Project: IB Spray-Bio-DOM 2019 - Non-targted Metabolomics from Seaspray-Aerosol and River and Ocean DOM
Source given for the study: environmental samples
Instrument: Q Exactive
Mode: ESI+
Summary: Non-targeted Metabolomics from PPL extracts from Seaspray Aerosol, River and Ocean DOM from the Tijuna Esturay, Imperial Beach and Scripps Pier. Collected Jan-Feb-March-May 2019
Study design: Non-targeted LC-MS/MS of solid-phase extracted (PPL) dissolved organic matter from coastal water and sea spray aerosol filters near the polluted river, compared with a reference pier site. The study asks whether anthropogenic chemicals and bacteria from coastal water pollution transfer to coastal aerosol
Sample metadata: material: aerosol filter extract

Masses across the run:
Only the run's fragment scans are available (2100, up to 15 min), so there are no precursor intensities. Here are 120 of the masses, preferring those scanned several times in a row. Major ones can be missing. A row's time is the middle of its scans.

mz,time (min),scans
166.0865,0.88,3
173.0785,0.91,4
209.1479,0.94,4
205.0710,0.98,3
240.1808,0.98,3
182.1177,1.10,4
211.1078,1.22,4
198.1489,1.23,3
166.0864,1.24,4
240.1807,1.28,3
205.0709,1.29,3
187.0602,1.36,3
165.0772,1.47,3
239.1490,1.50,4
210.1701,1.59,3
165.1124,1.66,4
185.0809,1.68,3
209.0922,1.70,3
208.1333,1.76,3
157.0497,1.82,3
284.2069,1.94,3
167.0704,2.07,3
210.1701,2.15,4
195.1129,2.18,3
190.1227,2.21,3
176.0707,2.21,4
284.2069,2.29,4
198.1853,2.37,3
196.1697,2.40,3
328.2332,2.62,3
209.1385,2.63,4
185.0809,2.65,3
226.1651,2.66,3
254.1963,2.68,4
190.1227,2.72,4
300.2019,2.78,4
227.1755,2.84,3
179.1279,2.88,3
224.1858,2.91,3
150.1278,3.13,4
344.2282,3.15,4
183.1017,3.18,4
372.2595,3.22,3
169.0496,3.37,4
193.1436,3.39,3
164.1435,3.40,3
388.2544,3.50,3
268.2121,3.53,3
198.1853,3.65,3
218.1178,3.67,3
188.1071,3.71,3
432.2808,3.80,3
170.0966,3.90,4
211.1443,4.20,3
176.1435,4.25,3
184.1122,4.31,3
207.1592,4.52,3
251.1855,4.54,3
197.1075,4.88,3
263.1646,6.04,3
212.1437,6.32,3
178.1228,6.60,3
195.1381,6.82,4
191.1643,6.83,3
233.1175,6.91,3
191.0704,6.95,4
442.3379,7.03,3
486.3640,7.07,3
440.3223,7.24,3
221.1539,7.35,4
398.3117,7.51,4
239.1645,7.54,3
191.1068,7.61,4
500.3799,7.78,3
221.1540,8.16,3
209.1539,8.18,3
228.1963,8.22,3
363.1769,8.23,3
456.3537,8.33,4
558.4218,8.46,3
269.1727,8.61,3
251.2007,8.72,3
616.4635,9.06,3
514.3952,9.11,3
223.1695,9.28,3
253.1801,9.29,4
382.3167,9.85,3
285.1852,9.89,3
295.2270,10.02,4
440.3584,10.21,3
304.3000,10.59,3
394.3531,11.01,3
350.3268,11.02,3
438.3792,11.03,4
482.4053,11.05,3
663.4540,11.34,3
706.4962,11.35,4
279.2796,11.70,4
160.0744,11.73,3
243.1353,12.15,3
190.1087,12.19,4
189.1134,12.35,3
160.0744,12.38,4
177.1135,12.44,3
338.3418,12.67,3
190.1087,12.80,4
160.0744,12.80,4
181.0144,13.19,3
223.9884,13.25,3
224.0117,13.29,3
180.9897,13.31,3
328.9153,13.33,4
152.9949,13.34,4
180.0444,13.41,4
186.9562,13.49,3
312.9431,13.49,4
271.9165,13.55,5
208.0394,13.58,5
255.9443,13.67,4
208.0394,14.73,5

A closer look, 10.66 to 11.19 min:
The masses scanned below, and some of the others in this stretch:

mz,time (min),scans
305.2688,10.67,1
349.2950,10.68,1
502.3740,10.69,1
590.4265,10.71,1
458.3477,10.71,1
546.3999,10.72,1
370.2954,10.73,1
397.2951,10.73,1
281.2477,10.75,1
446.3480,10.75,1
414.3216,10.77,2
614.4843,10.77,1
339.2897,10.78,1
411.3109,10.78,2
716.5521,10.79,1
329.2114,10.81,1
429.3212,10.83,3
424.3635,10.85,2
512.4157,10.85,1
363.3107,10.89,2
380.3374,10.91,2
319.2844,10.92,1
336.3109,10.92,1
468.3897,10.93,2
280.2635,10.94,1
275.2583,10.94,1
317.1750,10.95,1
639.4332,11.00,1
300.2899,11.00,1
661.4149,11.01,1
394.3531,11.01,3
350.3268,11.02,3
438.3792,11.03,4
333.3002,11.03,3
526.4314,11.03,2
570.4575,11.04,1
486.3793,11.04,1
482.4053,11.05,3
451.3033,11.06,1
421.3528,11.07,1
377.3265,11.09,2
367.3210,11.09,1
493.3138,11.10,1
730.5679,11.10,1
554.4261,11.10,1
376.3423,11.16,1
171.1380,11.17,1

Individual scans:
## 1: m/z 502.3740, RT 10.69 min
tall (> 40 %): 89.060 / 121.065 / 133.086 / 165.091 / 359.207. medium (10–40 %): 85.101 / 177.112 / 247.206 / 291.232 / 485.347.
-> C27H52NO7+; most likely C27H48O7 as [M+NH4]+. No structure assigned. Class: Benzene and substituted derivatives.
Structure candidates for C27H48O7 [M+NH4]+, most likely first: CCCCCCC(C)(C)c1ccc(OCCOCCOCCOCCOCCOCCO)cc1: 21%; CCCCCCCCCc1ccc(OCCOCCOCCOCCOCCOCCO)cc1: 14%; not listed: 65%
Peaks: 485.347 C27H49O7+ (loss of NH3); 359.207 C18H31O7+; 247.206 C17H27O+; 165.091 C10H13O2+; 121.065 C8H9O+; 85.101 C6H13+

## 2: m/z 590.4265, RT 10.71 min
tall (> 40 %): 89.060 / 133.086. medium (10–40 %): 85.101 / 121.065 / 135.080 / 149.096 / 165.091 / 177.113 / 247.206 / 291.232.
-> Tentatively CCCCCCCCCc1ccc(OCCOCCOCCOCCOCCOCCOCCOCCO)cc1 or a related isomer (C31H56O9, [M+NH4]+). Class: Phenol ethers.
Structure candidates for C31H56O9 [M+NH4]+, most likely first: CCCCCCCCCc1ccc(OCCOCCOCCOCCOCCOCCOCCOCCO)cc1: 30%; CCCCCCC(C)(C)c1ccc(OCCOCCOCCOCCOCCOCCOCCOCCO)cc1: 20%; not listed: 50%
Peaks: 291.232 C19H31O2+; 247.206 C17H27O+; 165.091 C10H13O2+; 149.096 C10H13O+; 135.080 C9H11O+; 121.065 C8H9O+; 85.101 C6H13+

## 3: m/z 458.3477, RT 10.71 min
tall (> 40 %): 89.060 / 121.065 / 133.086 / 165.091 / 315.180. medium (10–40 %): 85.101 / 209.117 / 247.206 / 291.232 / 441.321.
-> C25H48NO6+; most likely C25H44O6 as [M+NH4]+. No structure assigned. Class: Benzene and substituted derivatives.
Structure candidates for C25H44O6 [M+NH4]+, most likely first: CCCCCCC(C)(C)c1ccc(OCCOCCOCCOCCOCCO)cc1: 28%; CCCCCCCCCc1ccc(OCCOCCOCCOCCOCCO)cc1: 14%; not listed: 58%
Peaks: 441.321 C25H45O6+ (loss of NH3); 315.180 C16H27O6+; 247.206 C17H27O+; 209.117 C12H17O3+; 165.091 C10H13O2+; 121.065 C8H9O+; 85.101 C6H13+

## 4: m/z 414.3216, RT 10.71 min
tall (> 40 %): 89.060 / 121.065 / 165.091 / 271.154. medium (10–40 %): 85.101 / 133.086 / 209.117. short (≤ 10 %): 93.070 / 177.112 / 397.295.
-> C23H44NO5+; most likely C23H40O5 as [M+NH4]+. No structure assigned.
Peaks: 397.295 C23H41O5+ (loss of NH3); 271.154 C14H23O5+; 209.117 C12H17O3+; 165.091 C10H13O2+; 121.065 C8H9O+; 93.070 C7H9+; 85.101 C6H13+

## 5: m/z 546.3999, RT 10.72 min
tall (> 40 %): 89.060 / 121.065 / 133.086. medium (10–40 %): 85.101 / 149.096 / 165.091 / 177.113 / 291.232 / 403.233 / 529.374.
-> Tentatively CCCCCCCCCc1ccc(OCCOCCOCCOCCOCCOCCOCCO)cc1 or a related isomer (C29H52O8, [M+NH4]+). Class: Benzene and substituted derivatives.
Structure candidates for C29H52O8 [M+NH4]+, most likely first: CCCCCCCCCc1ccc(OCCOCCOCCOCCOCCOCCOCCO)cc1: 22%; CCCCCCC(C)(C)c1ccc(OCCOCCOCCOCCOCCOCCOCCO)cc1: 18%; not listed: 60%
Peaks: 529.374 C29H53O8+ (loss of NH3); 403.233 C20H35O8+; 291.232 C19H31O2+; 165.091 C10H13O2+; 149.096 C10H13O+; 121.065 C8H9O+; 85.101 C6H13+

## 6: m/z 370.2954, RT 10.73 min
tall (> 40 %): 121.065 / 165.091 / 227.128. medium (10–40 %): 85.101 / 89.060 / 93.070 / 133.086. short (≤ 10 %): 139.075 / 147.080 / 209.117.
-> C21H40NO4+; most likely C21H36O4 as [M+NH4]+. No structure assigned. Class: Phenol ethers.
Structure candidates for C21H36O4 [M+NH4]+, most likely first: CCCCCCC(C)(C)c1ccc(OCCOCCOCCO)cc1: 29%; not listed: 71%
Peaks: 227.128 C12H19O4+; 165.091 C10H13O2+; 147.080 C10H11O+; 139.075 C8H11O2+; 121.065 C8H9O+; 93.070 C7H9+; 85.101 C6H13+

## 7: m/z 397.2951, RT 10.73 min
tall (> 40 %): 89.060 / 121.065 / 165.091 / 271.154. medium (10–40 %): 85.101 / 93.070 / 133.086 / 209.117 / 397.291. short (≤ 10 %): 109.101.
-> Comes out with scan 4, and the two masses fit one molecule, C23H40O5, as [M+NH4]+ there and [M+H]+ here. So this ion is probably C23H41O5+.
Structure candidates for C23H40O5 [M+H]+, most likely first: CCCCCCC(C)(C)c1ccc(OCCOCCOCCOCCO)cc1: 25%; nonoxynol 4, CCCCCCCCCc1ccc(OCCOCCOCCOCCO)cc1: 19%; not listed: 56%
Peaks: 397.291 C23H41O5+ (precursor); 271.154 C14H23O5+; 209.117 C12H17O3+; 165.091 C10H13O2+; 121.065 C8H9O+; 109.101 C8H13+; 93.070 C7H9+; 85.101 C6H13+

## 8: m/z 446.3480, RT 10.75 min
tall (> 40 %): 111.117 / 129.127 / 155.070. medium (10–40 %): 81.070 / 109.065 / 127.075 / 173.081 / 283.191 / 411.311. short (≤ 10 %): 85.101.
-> C24H48NO6+; most likely C24H44O6 as [M+NH4]+. No structure assigned.
Peaks: 411.311 C24H43O5+ (loss of H2O + NH3); 173.081 C8H13O4+; 155.070 C8H11O3+; 129.127 C8H17O+; 127.075 C7H11O2+; 111.117 C8H15+; 109.065 C7H9O+; 85.101 C6H13+; 81.070 C6H9+

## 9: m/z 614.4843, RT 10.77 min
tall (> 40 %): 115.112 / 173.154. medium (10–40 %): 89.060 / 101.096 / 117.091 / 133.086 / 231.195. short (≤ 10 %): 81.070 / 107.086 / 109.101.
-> C31H68NO10+; most likely C31H64O10 as [M+NH4]+. No structure assigned. Class: Organooxygen compounds.
Structure candidates for C31H64O10 [M+NH4]+, most likely first: CCCCOCC(C)OCC(C)OCC(C)OCC(C)OCC(C)OCC(C)OCC(C)OCC(C)OCC(C)O: 43%; CCCCOC(C)COC(C)COC(C)COC(C)COC(C)COC(C)COC(C)COC(C)COC(C)CO: 14%; not listed: 43%
Peaks: 231.195 C13H27O3+; 173.154 C10H21O2+; 133.086 C6H13O3+; 117.091 C6H13O2+; 115.112 C7H15O+; 109.101 C8H13+; 107.086 C8H11+; 101.096 C6H13O+; 89.060 C4H9O2+; 81.070 C6H9+

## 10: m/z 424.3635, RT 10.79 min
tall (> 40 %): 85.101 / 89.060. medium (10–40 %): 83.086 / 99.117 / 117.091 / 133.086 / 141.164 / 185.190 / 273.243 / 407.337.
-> Tentatively Laureth-5, CCCCCCCCCCCCOCCOCCOCCOCCOCCO or a related isomer (C22H46O6, [M+NH4]+). Class: Organooxygen compounds.
Peaks: 407.337 C22H47O6+ (loss of NH3); 185.190 C12H25O+; 141.164 C10H21+; 117.091 C6H13O2+; 99.117 C7H15+; 85.101 C6H13+; 83.086 C6H11+

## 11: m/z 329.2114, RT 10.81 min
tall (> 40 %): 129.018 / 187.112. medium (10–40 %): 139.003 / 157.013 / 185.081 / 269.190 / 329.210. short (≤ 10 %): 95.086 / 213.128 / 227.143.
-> Tentatively methyl 7-oxodehydroabietate, COC(=O)C1(C)CCCC2(C)c3ccc(C(C)C)cc3C(=O)CC12 or a related isomer (C21H28O3, [M+H]+). Much of the strong signal is not assigned to this ion.

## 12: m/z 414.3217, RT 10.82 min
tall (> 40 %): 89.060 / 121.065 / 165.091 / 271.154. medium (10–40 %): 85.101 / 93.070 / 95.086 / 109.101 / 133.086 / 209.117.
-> C23H44NO5+; most likely C23H40O5 as [M+NH4]+. No structure assigned.
Peaks: 271.154 C14H23O5+; 209.117 C12H17O3+; 165.091 C10H13O2+; 121.065 C8H9O+; 109.101 C8H13+; 95.086 C7H11+; 93.070 C7H9+; 85.101 C6H13+

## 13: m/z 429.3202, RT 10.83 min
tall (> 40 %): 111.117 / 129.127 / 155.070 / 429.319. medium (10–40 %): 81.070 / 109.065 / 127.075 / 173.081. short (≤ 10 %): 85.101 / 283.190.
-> Elutes with scan 8, and together they fit one molecule, C24H44O6, as [M+NH4]+ there and [M+H]+ here. So this ion is probably C24H45O6+.
Peaks: 429.319 C24H45O6+ (precursor); 283.190 C16H27O4+; 173.081 C8H13O4+; 155.070 C8H11O3+; 129.127 C8H17O+; 127.075 C7H11O2+; 111.117 C8H15+; 109.065 C7H9O+; 81.070 C6H9+

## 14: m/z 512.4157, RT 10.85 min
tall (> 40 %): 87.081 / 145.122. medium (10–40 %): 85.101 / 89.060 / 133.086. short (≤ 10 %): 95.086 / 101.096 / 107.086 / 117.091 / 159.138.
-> C26H58NO8+; most likely C26H54O8 as [M+NH4]+. No structure assigned. Class: Organooxygen compounds.
Peaks: 159.138 C9H19O2+; 145.122 C8H17O2+; 133.086 C6H13O3+; 117.091 C6H13O2+; 107.086 C8H11+; 101.096 C6H13O+; 95.086 C7H11+; 89.060 C4H9O2+; 87.081 C5H11O+; 85.101 C6H13+

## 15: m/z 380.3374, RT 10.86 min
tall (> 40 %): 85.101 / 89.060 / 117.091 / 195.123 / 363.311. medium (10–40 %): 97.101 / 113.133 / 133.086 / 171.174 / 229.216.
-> [M+NH4]+ of C20H42O5; probably 3,6,9,12-Tetraoxatetracosan-1-ol, CCCCCCCCCCCCOCCOCCOCCOCCO or a near isomer. Class: Organooxygen compounds.
Structure candidates for C20H42O5 [M+NH4]+, most likely first: 3,6,9,12-Tetraoxatetracosan-1-ol, CCCCCCCCCCCCOCCOCCOCCOCCO: 42%; CCCCCCCCOCC(C)OCC(C)OCC(C)OCC(C)O: 5%; not listed: 53%
Peaks: 363.311 C20H43O5+ (loss of NH3); 195.123 C8H19O5+; 171.174 C11H23O+; 117.091 C6H13O2+; 113.133 C8H17+; 97.101 C7H13+; 85.101 C6H13+

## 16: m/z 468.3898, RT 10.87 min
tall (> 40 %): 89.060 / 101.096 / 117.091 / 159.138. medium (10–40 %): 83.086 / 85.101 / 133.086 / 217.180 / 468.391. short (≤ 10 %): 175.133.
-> Tentatively Hexaethylene glycol monododecyl ether, CCCCCCCCCCCCOCCOCCOCCOCCOCCOCCO or a related isomer (C24H50O7, [M+NH4]+). Class: Organooxygen compounds. A better scan would help confirm this.
Peaks: 468.391 C24H54NO7+ (precursor); 217.180 C12H25O3+; 175.133 C9H19O3+; 159.138 C9H19O2+; 117.091 C6H13O2+; 101.096 C6H13O+; 85.101 C6H13+; 83.086 C6H11+

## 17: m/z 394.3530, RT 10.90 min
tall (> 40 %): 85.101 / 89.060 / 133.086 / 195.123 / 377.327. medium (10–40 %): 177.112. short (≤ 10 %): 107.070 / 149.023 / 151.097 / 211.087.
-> C21H48NO5+; most likely C21H44O5 as [M+NH4]+. No structure assigned. Class: Organooxygen compounds.
Structure candidates for C21H44O5 [M+NH4]+, most likely first: 2-[2-[2-(2-tridecoxyethoxy)ethoxy]ethoxy]ethanol, CCCCCCCCCCCCCOCCOCCOCCOCCO: 13%; 2-[2-[2-(2-tridecan-7-yloxyethoxy)ethoxy]ethoxy]ethanol, CCCCCCC(CCCCCC)OCCOCCOCCOCCO: 6%; CCCCCCCCCCCC(C)OCCOCCOCCOCCO (in silico): 4%; not listed: 77%
Peaks: 377.327 C21H45O5+ (loss of NH3); 195.123 C8H19O5+; 151.097 C6H15O4+; 107.070 C4H11O3+; 85.101 C6H13+

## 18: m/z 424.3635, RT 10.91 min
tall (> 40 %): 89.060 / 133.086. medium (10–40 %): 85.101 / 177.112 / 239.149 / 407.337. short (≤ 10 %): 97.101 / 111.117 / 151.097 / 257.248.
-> [M+NH4]+ of C22H46O6; probably Laureth-5, CCCCCCCCCCCCOCCOCCOCCOCCOCCO or a near isomer. Class: Organooxygen compounds.
Peaks: 407.337 C22H47O6+ (loss of NH3); 239.149 C10H23O6+; 151.097 C6H15O4+; 85.101 C6H13+

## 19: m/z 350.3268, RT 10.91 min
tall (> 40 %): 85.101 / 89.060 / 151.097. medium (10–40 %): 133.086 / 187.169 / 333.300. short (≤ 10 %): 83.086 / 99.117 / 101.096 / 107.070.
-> Tentatively 2-[2-(2-tridecoxyethoxy)ethoxy]ethanol, CCCCCCCCCCCCCOCCOCCOCCO or a related isomer (C19H40O4, [M+NH4]+). Class: Organooxygen compounds.
Peaks: 333.300 C19H41O4+ (loss of NH3); 187.169 C11H23O2+; 151.097 C6H15O4+; 107.070 C4H11O3+; 101.096 C6H13O+; 99.117 C7H15+; 85.101 C6H13+; 83.086 C6H11+

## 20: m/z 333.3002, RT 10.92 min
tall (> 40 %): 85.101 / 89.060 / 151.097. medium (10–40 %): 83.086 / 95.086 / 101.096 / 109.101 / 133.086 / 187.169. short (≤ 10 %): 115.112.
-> Elutes with scan 19, and the two masses fit one molecule, C19H40O4, as [M+NH4]+ there and [M+H]+ here. Tentatively 2-[2-(2-tridecoxyethoxy)ethoxy]ethanol, CCCCCCCCCCCCCOCCOCCOCCO or a related isomer (C19H40O4, [M+H]+). Class: Organooxygen compounds.
Structure candidates for C19H40O4 [M+H]+, most likely first: 2-[2-(2-tridecoxyethoxy)ethoxy]ethanol, CCCCCCCCCCCCCOCCOCCOCCO: 18%; not listed: 82%
Peaks: 187.169 C11H23O2+; 151.097 C6H15O4+; 115.112 C7H15O+; 109.101 C8H13+; 101.096 C6H13O+; 95.086 C7H11+; 85.101 C6H13+; 83.086 C6H11+

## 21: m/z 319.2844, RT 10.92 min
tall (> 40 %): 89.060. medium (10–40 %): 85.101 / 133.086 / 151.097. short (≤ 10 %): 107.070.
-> Neutral formula C18H38O4 ([M+H]+); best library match Triethylene Glycol Monododecyl Ether, SMILES C(C)CCCCCCCCCCOCCOCCOCCO. Chain isomers are possible.
Peaks: 151.097 C6H15O4+; 107.070 C4H11O3+; 85.101 C6H13+

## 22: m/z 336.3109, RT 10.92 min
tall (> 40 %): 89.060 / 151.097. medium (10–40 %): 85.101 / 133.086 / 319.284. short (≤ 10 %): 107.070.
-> Appears at about the same time as scan 21, and together they fit one molecule, C18H38O4, as [M+H]+ there and [M+NH4]+ here. [M+NH4]+ of C18H38O4; probably Triethylene Glycol Monododecyl Ether, CCCCCCCCCCCCOCCOCCOCCO or a near isomer. Class: Organooxygen compounds.
Peaks: 319.284 C18H39O4+ (loss of NH3); 151.097 C6H15O4+; 107.070 C4H11O3+; 85.101 C6H13+

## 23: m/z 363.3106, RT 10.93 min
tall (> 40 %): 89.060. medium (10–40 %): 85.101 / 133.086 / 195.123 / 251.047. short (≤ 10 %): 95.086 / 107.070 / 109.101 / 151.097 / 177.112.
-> Appears at about the same time as scan 15, and together they fit one molecule, C20H42O5, as [M+NH4]+ there and [M+H]+ here. So this ion is probably C20H43O5+.
Peaks: 195.123 C8H19O5+; 151.097 C6H15O4+; 107.070 C4H11O3+; 95.086 C7H11+; 85.101 C6H13+

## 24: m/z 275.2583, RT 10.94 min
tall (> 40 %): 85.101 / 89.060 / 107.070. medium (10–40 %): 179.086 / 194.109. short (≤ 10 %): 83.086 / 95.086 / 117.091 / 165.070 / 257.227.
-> [M+H]+ of C16H34O3; probably 2-(2-dodecoxyethoxy)ethanol, CCCCCCCCCCCCOCCOCCO or a near isomer. Class: Organooxygen compounds.
Peaks: 117.091 C6H13O2+; 107.070 C4H11O3+; 95.086 C7H11+; 85.101 C6H13+; 83.086 C6H11+

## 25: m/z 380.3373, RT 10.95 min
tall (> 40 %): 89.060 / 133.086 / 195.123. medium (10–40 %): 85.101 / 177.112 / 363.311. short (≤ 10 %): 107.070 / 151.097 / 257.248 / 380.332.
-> [M+NH4]+ of C20H42O5; probably 3,6,9,12-Tetraoxatetracosan-1-ol, CCCCCCCCCCCCOCCOCCOCCOCCO or a near isomer. Class: Organooxygen compounds.
Peaks: 363.311 C20H43O5+ (loss of NH3); 195.123 C8H19O5+; 151.097 C6H15O4+; 107.070 C4H11O3+; 85.101 C6H13+

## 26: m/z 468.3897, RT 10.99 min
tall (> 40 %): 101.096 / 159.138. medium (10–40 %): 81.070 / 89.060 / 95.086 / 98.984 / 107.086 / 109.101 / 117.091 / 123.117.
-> Tentatively Hexaethylene glycol monododecyl ether, CCCCCCCCCCCCOCCOCCOCCOCCOCCOCCO or a related isomer (C24H50O7, [M+NH4]+). Class: Organooxygen compounds. A better scan would help confirm this.
Peaks: 159.138 C9H19O2+; 123.117 C9H15+; 117.091 C6H13O2+; 109.101 C8H13+; 107.086 C8H11+; 101.096 C6H13O+; 95.086 C7H11+; 81.070 C6H9+

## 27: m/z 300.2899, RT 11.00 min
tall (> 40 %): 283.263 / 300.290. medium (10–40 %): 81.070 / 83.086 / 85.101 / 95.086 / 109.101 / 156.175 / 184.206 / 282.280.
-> [M+H]+ of C18H37NO2; probably Palmitoylethanolamide, CCCCCCCCCCCCCCCC(=O)NCCO or a near isomer. Class: Organonitrogen compounds.
Peaks: 300.290 C18H38NO2+ (precursor); 283.263 C18H35O2+ (loss of NH3); 282.280 C18H36NO+ (loss of H2O); 184.206 C12H26N+; 156.175 C10H22N+; 109.101 C8H13+; 95.086 C7H11+; 85.101 C6H13+; 83.086 C6H11+; 81.070 C6H9+

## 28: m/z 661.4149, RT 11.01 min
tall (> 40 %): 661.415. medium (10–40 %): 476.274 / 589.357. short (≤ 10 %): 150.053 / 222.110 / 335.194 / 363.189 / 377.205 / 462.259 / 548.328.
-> C33H58N4NaO8+; most likely C33H58N4O8 as [M+Na]+. No structure assigned. Class: Peptidomimetics.
Structure candidates for C33H58N4O8 [M+Na]+, most likely first: Sporidesmolide-I, CC(C)CC1N=C(O)C(C(C)C)N=C(O)C(C(C)C)OC(=O)C(CC(C)C)N(C)C(=O)C(C(C)C)N=C(O)C(C(C)C)OC1=O: 15%; CC(C)CC1NC(=O)C(C(C)C)NC(=O)CC(C)COC(=O)C(CC(C)C)N(C)C(=O)C(C(C)C)NC(=O)C(C(C)C)OC1=O: 14%; not listed: 71%
Peaks: 661.415 C33H58N4NaO8+ (precursor); 589.357 C29H50N4NaO7+ (loss of C4H8O); 476.274 C23H39N3NaO6+; 377.205 C18H30N2NaO5+; 363.189 C17H28N2NaO5+; 222.110 C10H17NNaO3+; 150.053 C6H9NNaO2+

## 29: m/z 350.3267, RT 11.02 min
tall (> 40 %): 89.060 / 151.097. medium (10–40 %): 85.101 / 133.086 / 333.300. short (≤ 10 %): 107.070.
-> Tentatively 2-[2-(2-tridecoxyethoxy)ethoxy]ethanol, CCCCCCCCCCCCCOCCOCCOCCO or a related isomer (C19H40O4, [M+NH4]+). Class: Organooxygen compounds.
Peaks: 333.300 C19H41O4+ (loss of NH3); 151.097 C6H15O4+; 107.070 C4H11O3+; 85.101 C6H13+

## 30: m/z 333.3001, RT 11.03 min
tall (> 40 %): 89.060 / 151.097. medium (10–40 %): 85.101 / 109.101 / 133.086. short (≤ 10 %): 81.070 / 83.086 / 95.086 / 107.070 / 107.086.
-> Appears at about the same time as scan 19, and the two masses fit one molecule, C19H40O4, as [M+NH4]+ there and [M+H]+ here. Tentatively 2-[2-(2-tridecoxyethoxy)ethoxy]ethanol, CCCCCCCCCCCCCOCCOCCOCCO or a related isomer (C19H40O4, [M+H]+). Class: Organooxygen compounds.
Structure candidates for C19H40O4 [M+H]+, most likely first: 2-[2-(2-tridecoxyethoxy)ethoxy]ethanol, CCCCCCCCCCCCCOCCOCCOCCO: 18%; not listed: 82%
Peaks: 151.097 C6H15O4+; 109.101 C8H13+; 107.086 C8H11+; 107.070 C4H11O3+; 95.086 C7H11+; 85.101 C6H13+; 83.086 C6H11+; 81.070 C6H9+

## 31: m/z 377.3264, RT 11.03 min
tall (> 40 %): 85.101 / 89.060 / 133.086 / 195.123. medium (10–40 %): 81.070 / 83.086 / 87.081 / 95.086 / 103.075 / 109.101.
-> Appears at about the same time as scan 17, and the two masses fit one molecule, C21H44O5, as [M+NH4]+ there and [M+H]+ here. Tentatively 2-[2-[2-(2-tridecoxyethoxy)ethoxy]ethoxy]ethanol, CCCCCCCCCCCCCOCCOCCOCCOCCO or a related isomer (C21H44O5, [M+H]+). Class: Organooxygen compounds.
Peaks: 195.123 C8H19O5+; 109.101 C8H13+; 103.075 C5H11O2+; 95.086 C7H11+; 87.081 C5H11O+; 85.101 C6H13+; 83.086 C6H11+; 81.070 C6H9+

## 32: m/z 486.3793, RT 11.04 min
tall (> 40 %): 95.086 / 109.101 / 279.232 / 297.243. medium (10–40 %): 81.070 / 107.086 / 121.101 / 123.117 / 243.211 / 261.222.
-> Best ion formula, uncertain: C27H52NO6+.
Peaks: 297.243 C18H33O3+; 279.232 C18H31O2+; 261.222 C18H29O+; 243.211 C18H27+; 123.117 C9H15+; 109.101 C8H13+; 107.086 C8H11+; 95.086 C7H11+; 81.070 C6H9+

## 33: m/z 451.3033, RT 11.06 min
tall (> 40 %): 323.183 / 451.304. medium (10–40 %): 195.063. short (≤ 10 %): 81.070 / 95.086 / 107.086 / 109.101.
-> C24H44NaO6+; most likely C24H44O6 as [M+Na]+. No structure assigned. Class: Fatty Acyls.
Peaks: 451.304 C24H44NaO6+ (precursor); 323.183 C16H28NaO5+; 195.063 C8H12NaO4+; 109.101 C8H13+; 95.086 C7H11+

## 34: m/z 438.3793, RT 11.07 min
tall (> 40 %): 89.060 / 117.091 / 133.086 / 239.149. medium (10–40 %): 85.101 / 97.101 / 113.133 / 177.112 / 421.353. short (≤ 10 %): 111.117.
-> Tentatively 2-[2-[2-[2-(2-tridecoxyethoxy)ethoxy]ethoxy]ethoxy]ethanol, CCCCCCCCCCCCCOCCOCCOCCOCCOCCO or a related isomer (C23H48O6, [M+NH4]+). Class: Organooxygen compounds.
Structure candidates for C23H48O6 [M+NH4]+, most likely first: 2-[2-[2-[2-(2-tridecoxyethoxy)ethoxy]ethoxy]ethoxy]ethanol, CCCCCCCCCCCCCOCCOCCOCCOCCOCCO: 29%; not listed: 71%
Peaks: 421.353 C23H49O6+ (loss of NH3); 239.149 C10H23O6+; 117.091 C6H13O2+; 113.133 C8H17+; 111.117 C8H15+; 97.101 C7H13+; 85.101 C6H13+

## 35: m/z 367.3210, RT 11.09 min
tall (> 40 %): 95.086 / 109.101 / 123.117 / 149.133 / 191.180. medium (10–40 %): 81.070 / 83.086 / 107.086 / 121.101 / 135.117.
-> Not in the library, but it fragments like FA 20:2 offset by +58.0419 = +C3H6O. Ion C23H43O3+, neutral C23H42O3. The formula is firmer than the structure.
Peaks: 191.180 C14H23+; 149.133 C11H17+; 135.117 C10H15+; 123.117 C9H15+; 109.101 C8H13+; 107.086 C8H11+; 95.086 C7H11+; 83.086 C6H11+; 81.070 C6H9+

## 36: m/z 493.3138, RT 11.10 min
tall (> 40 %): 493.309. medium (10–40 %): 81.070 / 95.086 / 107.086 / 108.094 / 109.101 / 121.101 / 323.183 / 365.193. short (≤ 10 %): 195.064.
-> Ranked ion formulas (unconfirmed): C26H46NaO7+ 0.11. Fragments with one fitting formula: 109.101 C8H13+, 107.086 C8H11+, 95.086 C7H11+, 81.070 C6H9+.

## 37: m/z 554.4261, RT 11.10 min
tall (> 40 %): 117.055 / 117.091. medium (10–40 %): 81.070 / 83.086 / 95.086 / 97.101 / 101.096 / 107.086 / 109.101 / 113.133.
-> C28H60NO9+; most likely C28H56O9 as [M+NH4]+. No structure assigned.
Peaks: 117.091 C6H13O2+; 117.055 C5H9O3+; 113.133 C8H17+; 109.101 C8H13+; 107.086 C8H11+; 101.096 C6H13O+; 97.101 C7H13+; 95.086 C7H11+; 83.086 C6H11+; 81.070 C6H9+

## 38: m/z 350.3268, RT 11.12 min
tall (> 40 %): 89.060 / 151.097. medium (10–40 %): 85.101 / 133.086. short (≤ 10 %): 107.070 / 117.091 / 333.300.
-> Tentatively 2-[2-(2-tridecoxyethoxy)ethoxy]ethanol, CCCCCCCCCCCCCOCCOCCOCCO or a related isomer (C19H40O4, [M+NH4]+). Class: Organooxygen compounds.
Peaks: 333.300 C19H41O4+ (loss of NH3); 151.097 C6H15O4+; 117.091 C6H13O2+; 107.070 C4H11O3+; 85.101 C6H13+

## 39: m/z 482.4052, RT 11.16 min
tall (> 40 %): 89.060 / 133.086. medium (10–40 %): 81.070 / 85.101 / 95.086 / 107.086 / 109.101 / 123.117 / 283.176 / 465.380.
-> C25H56NO7+; most likely C25H52O7 as [M+NH4]+. No structure assigned. Class: Organooxygen compounds. A better scan would help confirm this.
Peaks: 465.380 C25H53O7+ (loss of NH3); 283.176 C12H27O7+; 123.117 C9H15+; 109.101 C8H13+; 107.086 C8H11+; 95.086 C7H11+; 85.101 C6H13+; 81.070 C6H9+

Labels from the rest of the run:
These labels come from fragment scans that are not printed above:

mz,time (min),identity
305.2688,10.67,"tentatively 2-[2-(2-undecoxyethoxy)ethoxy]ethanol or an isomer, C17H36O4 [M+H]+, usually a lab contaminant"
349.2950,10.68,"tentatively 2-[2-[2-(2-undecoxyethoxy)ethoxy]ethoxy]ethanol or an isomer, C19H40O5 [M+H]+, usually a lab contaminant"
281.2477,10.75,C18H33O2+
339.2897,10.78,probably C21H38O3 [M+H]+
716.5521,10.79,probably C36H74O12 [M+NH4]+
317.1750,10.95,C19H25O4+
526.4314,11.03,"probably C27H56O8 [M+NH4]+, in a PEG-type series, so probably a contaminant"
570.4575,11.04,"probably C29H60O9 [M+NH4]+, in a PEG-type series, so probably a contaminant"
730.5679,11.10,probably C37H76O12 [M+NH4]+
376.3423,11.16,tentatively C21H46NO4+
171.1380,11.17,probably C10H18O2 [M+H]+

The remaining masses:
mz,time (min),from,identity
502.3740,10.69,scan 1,"probably C27H48O7 [M+NH4]+, in a PEG-type series, so probably a contaminant"
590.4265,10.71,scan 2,"tentatively CCCCCCCCCc1ccc(OCCOCCOCCOCCOCCOCCOCCOCCO)cc1 or an isomer, C31H56O9 [M+NH4]+, usually a lab contaminant"
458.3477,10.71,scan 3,"probably C25H44O6 [M+NH4]+, in a PEG-type series, so probably a contaminant"
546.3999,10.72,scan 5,"tentatively CCCCCCCCCc1ccc(OCCOCCOCCOCCOCCOCCOCCO)cc1 or an isomer, C29H52O8 [M+NH4]+, usually a lab contaminant"
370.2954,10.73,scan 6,"probably C21H36O4 [M+NH4]+, in a PEG-type series, so probably a contaminant"
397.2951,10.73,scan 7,probably C23H40O5 [M+H]+
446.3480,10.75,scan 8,probably C24H44O6 [M+NH4]+
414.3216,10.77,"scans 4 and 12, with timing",probably [M+NH4]+ of the molecule that gives 397.2951 (C23H40O5)
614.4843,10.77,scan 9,"probably C31H64O10 [M+NH4]+, in a PEG-type series, so probably a contaminant"
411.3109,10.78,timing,probably [M+H-H2O]+ of the molecule that gives 446.3480 (C24H44O6)
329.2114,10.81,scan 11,"tentatively methyl 7-oxodehydroabietate or an isomer, C21H28O3 [M+H]+ (the spectrum may be mixed)"
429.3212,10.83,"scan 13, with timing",probably [M+H]+ of the molecule that gives 446.3480 (C24H44O6)
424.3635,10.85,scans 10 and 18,"likely Laureth-5 or an isomer, C22H46O6 [M+NH4]+, usually a lab contaminant"
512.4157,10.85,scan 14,"probably C26H54O8 [M+NH4]+, in a PEG-type series, so probably a contaminant"
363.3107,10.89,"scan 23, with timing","probably [M+H]+ of the molecule that gives 380.3374 (likely 3,6,9,12-Tetraoxatetracosan-1-ol or an isomer), usually a lab contaminant"
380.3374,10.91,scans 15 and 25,"likely 3,6,9,12-Tetraoxatetracosan-1-ol or an isomer, C20H42O5 [M+NH4]+, usually a lab contaminant"
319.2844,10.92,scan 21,"putatively Triethylene Glycol Monododecyl Ether or an isomer, C18H38O4 [M+H]+, usually a lab contaminant"
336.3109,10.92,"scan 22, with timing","probably [M+NH4]+ of the molecule that gives 319.2844 (putatively Triethylene Glycol Monododecyl Ether or an isomer), usually a lab contaminant"
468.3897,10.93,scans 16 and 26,"tentatively Hexaethylene glycol monododecyl ether or an isomer, C24H50O7 [M+NH4]+, usually a lab contaminant"
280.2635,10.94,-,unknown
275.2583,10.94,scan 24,"likely 2-(2-dodecoxyethoxy)ethanol or an isomer, C16H34O3 [M+H]+, usually a lab contaminant"
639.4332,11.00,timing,probably [M+H]+ of the molecule that gives 661.4149 (C33H58N4O8)
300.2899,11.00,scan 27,"likely Palmitoylethanolamide or an isomer, C18H37NO2 [M+H]+"
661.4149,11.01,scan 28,probably C33H58N4O8 [M+Na]+
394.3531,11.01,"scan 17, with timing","probably [M+NH4]+ of the molecule that gives 377.3265 (C21H44O5), usually a lab contaminant"
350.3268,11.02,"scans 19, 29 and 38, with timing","probably [M+NH4]+ of the molecule that gives 333.3002 (tentatively 2-[2-(2-tridecoxyethoxy)ethoxy]ethanol or an isomer), usually a lab contaminant"
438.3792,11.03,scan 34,"tentatively 2-[2-[2-[2-(2-tridecoxyethoxy)ethoxy]ethoxy]ethoxy]ethanol or an isomer, C23H48O6 [M+NH4]+, usually a lab contaminant"
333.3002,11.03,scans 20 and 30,"tentatively 2-[2-(2-tridecoxyethoxy)ethoxy]ethanol or an isomer, C19H40O4 [M+H]+, usually a lab contaminant"
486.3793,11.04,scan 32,tentatively C27H52NO6+
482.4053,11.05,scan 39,"probably C25H52O7 [M+NH4]+, in a PEG-type series, so probably a contaminant"
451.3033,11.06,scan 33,probably C24H44O6 [M+Na]+
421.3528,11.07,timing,"probably [M+H]+ of the molecule that gives 438.3792 (C23H48O6), usually a lab contaminant"
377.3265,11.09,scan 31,"tentatively 2-[2-[2-(2-tridecoxyethoxy)ethoxy]ethoxy]ethanol or an isomer, C21H44O5 [M+H]+, usually a lab contaminant"
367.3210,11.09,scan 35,C23H43O3+
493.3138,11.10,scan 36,unknown
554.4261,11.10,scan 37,probably C28H56O9 [M+NH4]+

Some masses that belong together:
- At 10.73 min, 2 masses probably come from one molecule, C23H40O5: 397.2951 [M+H]+ and 414.3216 [M+NH4]+.
- At 10.75 min, 3 masses probably come from one molecule, C24H44O6: 446.3480 [M+NH4]+, 429.3212 [M+H]+ and 411.3109 [M+H-H2O]+.
- At 10.91 min, 2 masses probably come from one molecule, likely 3,6,9,12-Tetraoxatetracosan-1-ol or an isomer (C20H42O5), usually a lab contaminant: 380.3374 [M+NH4]+ and 363.3107 [M+H]+.
- At 10.92 min, 2 masses probably come from one molecule, putatively Triethylene Glycol Monododecyl Ether or an isomer (C18H38O4), usually a lab contaminant: 319.2844 [M+H]+ and 336.3109 [M+NH4]+.
- At 11.01 min, 2 masses probably come from one molecule, C33H58N4O8: 661.4149 [M+Na]+ and 639.4332 [M+H]+.
- At 11.03 min, 2 masses probably come from one molecule, tentatively 2-[2-[2-[2-(2-tridecoxyethoxy)ethoxy]ethoxy]ethoxy]ethanol or an isomer (C23H48O6), usually a lab contaminant: 438.3792 [M+NH4]+ and 421.3528 [M+H]+.
- At 11.03 min, 2 masses probably come from one molecule, tentatively 2-[2-(2-tridecoxyethoxy)ethoxy]ethanol or an isomer (C19H40O4), usually a lab contaminant: 333.3002 [M+H]+ and 350.3268 [M+NH4]+.
- At 11.09 min, 2 masses probably come from one molecule, tentatively 2-[2-[2-(2-tridecoxyethoxy)ethoxy]ethoxy]ethanol or an isomer (C21H44O5), usually a lab contaminant: 377.3265 [M+H]+ and 394.3531 [M+NH4]+.